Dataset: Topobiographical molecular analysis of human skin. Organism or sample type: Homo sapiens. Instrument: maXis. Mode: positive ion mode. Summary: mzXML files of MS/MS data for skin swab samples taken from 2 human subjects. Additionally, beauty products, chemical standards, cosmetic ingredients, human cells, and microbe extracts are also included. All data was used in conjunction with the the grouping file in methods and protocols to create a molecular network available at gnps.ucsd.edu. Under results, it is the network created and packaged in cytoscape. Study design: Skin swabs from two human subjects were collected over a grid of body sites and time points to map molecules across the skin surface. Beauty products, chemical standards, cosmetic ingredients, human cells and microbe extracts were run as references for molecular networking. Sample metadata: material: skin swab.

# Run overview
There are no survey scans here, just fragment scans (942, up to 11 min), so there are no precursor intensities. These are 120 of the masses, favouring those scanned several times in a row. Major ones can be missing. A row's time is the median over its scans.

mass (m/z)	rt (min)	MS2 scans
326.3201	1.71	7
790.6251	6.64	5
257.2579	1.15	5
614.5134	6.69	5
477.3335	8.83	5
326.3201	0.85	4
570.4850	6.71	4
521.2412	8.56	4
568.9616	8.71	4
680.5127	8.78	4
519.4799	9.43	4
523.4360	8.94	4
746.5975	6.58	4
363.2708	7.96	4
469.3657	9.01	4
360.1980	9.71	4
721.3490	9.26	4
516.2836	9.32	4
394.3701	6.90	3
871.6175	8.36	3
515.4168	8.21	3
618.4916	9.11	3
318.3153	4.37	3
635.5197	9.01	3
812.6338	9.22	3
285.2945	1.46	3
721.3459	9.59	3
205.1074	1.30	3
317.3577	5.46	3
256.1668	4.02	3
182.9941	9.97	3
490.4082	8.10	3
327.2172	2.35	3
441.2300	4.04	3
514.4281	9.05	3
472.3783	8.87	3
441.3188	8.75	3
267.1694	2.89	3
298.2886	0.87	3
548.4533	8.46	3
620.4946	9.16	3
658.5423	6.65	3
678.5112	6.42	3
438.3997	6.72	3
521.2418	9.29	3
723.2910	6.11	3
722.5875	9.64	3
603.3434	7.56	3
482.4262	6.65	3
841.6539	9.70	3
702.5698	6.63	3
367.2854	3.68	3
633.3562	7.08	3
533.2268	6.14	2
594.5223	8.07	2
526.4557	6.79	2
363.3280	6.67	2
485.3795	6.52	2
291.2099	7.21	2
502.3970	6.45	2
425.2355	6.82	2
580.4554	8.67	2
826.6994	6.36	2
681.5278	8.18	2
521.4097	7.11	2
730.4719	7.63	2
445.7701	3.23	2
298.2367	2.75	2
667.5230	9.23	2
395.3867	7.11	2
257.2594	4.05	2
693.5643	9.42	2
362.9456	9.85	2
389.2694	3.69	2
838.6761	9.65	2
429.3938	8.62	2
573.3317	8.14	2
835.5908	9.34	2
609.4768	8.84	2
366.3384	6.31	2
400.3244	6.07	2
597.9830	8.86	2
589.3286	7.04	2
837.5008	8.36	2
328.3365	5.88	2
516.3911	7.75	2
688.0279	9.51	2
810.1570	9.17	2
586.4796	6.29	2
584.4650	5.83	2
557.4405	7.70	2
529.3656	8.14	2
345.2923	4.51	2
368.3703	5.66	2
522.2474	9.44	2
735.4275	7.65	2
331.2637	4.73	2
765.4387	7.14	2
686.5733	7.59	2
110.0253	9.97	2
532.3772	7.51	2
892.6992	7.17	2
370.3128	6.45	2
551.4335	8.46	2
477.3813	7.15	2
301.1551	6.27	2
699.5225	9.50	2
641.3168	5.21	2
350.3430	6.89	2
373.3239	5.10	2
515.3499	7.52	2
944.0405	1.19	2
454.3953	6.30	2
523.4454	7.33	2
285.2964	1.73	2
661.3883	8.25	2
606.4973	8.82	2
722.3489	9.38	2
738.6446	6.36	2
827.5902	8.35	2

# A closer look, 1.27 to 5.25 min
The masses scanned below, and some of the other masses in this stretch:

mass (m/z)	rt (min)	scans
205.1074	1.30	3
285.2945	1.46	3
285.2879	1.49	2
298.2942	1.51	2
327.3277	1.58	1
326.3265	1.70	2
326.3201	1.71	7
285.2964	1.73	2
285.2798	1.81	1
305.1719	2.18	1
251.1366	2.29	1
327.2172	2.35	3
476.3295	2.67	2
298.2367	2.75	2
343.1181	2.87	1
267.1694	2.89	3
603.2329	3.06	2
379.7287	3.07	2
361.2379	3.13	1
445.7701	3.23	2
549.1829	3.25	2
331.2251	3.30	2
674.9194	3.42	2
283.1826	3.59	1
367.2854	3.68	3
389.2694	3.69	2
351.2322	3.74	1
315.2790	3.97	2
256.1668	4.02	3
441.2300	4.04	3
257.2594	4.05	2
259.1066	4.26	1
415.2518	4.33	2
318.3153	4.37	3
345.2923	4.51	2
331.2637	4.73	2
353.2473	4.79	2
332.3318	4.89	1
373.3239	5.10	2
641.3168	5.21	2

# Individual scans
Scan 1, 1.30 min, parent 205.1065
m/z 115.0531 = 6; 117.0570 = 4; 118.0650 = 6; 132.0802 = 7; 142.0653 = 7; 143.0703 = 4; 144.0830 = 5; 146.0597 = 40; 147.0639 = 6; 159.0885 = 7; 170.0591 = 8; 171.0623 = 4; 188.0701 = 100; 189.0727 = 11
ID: Reads as calcium adduct ion (CaC6H19N3O2+). A better scan would help confirm this. (p = 0.65)

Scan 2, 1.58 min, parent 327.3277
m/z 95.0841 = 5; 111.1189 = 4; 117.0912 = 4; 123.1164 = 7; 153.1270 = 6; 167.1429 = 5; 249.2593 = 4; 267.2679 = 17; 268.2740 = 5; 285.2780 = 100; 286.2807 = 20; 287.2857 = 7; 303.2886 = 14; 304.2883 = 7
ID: Ion C21H43O2+, likely [M+H]+ of C21H42O2; structure open. (p = 0.75).
Annotated peaks: m/z 95.0841 C7H11+ | m/z 117.0912 C6H13O2+ | m/z 123.1164 C9H15+ | m/z 153.1270 C10H17O+ | m/z 167.1429 C11H19O+ | m/z 267.2679 C18H35O+ (loss of C3H8O) | m/z 285.2780 C18H37O2+ (loss of C3H6)

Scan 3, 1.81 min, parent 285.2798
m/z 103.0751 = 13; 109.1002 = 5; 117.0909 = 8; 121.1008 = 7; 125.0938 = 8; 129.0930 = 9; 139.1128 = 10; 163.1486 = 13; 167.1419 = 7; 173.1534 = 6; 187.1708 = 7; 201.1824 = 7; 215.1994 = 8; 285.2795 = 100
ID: Tentative composition C18H37O2+.

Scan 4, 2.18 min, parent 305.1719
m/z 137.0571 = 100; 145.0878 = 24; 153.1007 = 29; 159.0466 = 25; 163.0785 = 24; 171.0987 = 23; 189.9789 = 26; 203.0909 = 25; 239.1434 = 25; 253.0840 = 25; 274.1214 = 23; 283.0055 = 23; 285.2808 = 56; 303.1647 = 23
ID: Tentative composition C18H25O4+. A better scan would help confirm this.

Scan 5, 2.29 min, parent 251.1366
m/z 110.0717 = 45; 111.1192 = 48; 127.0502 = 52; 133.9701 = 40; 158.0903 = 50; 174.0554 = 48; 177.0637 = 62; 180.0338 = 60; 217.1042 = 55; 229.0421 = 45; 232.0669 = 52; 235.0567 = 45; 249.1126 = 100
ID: Tentative composition C13H19N2O3+. A better scan would help confirm this.

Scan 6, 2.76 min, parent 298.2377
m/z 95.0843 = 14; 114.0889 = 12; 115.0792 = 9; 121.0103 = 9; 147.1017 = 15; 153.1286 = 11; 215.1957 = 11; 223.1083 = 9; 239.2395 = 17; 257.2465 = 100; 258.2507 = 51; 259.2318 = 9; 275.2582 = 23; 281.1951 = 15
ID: Tentative composition C17H32NO3+. Much of the strong signal is not assigned to this ion.

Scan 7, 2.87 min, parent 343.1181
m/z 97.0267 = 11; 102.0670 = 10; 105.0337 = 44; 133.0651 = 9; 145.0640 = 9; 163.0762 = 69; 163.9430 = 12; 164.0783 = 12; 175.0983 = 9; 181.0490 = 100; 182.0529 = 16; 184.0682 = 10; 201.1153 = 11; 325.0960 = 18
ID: Tentative composition C19H19O6+. (p = 0.63).
Annotated peaks: m/z 97.0267 C5H5O2+ | m/z 105.0337 C7H5O+ | m/z 133.0651 C9H9O+ | m/z 145.0640 C10H9O+ | m/z 163.0762 C10H11O2+ | m/z 181.0490 C9H9O4+

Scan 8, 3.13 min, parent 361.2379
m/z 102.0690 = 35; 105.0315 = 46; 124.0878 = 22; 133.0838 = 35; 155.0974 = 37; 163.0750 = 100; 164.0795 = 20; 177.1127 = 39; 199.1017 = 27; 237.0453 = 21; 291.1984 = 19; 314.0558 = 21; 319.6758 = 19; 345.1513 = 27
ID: Tentative composition C22H33O4+.

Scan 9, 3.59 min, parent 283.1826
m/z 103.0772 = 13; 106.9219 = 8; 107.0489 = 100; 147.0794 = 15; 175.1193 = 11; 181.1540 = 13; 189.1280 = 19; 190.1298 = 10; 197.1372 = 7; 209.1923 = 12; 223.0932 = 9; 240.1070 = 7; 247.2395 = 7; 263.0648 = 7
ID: Tentative composition C18H23N2O+. A better scan would help confirm this. (p = 0.76).
Annotated peaks: m/z 107.0489 C7H7O+ | m/z 147.0794 C10H11O+ | m/z 189.1280 C13H17O+ (loss of C5H6N2)

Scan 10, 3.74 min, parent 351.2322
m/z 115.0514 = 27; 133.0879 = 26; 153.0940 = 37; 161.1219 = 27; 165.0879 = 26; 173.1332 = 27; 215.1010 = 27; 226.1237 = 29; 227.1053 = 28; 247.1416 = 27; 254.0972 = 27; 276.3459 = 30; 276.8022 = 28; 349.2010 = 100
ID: Tentative composition C22H32NaO2+. Another ion of the same compound would help confirm this.

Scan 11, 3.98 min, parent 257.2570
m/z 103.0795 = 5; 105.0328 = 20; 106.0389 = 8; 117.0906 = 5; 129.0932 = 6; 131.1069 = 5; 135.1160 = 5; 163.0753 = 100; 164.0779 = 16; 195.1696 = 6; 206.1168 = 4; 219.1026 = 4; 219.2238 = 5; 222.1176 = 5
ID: Tentative composition C15H33N2O+. A better scan would help confirm this. Much of the strong signal is not assigned to this ion.

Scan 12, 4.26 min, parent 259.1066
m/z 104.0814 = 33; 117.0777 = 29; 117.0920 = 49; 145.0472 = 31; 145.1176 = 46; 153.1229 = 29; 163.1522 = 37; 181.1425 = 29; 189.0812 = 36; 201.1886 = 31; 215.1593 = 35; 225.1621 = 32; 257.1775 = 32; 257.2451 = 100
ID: Tentative composition C12H16N2NaO3+. Another ion of the same compound would help confirm this.

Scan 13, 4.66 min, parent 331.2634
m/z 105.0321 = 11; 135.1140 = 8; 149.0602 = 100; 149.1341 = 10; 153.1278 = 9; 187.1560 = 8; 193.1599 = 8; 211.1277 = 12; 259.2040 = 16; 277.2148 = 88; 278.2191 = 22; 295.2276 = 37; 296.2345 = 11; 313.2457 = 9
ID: Tentative composition C22H35O2+. (p = 0.87).
Annotated peaks: m/z 105.0321 C7H5O+ | m/z 149.0602 C9H9O2+ | m/z 153.1278 C10H17O+ | m/z 259.2040 C18H27O+ (loss of C4H8O) | m/z 277.2148 C18H29O2+ (loss of C4H6)

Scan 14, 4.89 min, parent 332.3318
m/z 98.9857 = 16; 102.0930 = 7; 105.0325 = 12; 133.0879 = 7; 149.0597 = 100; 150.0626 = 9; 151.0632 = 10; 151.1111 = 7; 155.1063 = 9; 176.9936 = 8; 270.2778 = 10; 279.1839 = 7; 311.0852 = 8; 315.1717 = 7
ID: Tentative composition C23H42N+. A better scan would help confirm this.

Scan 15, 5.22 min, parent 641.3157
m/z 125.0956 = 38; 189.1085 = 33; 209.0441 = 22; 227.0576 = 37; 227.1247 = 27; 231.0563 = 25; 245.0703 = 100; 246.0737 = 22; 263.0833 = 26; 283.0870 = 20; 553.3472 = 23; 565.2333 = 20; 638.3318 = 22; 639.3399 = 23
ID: Tentative composition C30H50NaO13+. Another ion of the same compound would help confirm this.

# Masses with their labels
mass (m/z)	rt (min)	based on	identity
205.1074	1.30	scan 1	probably a calcium adduct ion
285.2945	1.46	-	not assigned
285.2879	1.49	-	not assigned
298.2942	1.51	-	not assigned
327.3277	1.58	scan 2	probably C21H42O2 [M+H]+
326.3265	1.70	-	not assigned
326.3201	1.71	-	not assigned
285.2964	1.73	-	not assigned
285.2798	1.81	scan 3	tentatively C18H37O2+
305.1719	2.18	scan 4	tentatively C18H25O4+
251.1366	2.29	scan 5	tentatively C13H19N2O3+
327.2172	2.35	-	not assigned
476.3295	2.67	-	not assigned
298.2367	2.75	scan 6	tentatively C17H32NO3+ (the spectrum may be mixed)
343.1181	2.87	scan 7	tentatively C19H19O6+
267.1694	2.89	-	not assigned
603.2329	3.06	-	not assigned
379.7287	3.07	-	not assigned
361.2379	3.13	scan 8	tentatively C22H33O4+
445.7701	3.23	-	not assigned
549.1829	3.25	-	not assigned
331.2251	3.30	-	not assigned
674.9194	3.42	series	probably an ethoxylated polymer, in a series 44.026 Da apart in neutral mass
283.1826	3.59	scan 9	tentatively C18H23N2O+
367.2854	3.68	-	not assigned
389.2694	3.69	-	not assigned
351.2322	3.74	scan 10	tentatively C22H32NaO2+
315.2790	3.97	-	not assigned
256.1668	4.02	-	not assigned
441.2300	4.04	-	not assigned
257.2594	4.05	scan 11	tentatively C15H33N2O+ (the spectrum may be mixed)
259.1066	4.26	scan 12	tentatively C12H16N2NaO3+
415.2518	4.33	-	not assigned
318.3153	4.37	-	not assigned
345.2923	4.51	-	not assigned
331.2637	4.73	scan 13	tentatively C22H35O2+
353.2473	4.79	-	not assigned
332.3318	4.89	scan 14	tentatively C23H42N+
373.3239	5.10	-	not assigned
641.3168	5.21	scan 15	tentatively C30H50NaO13+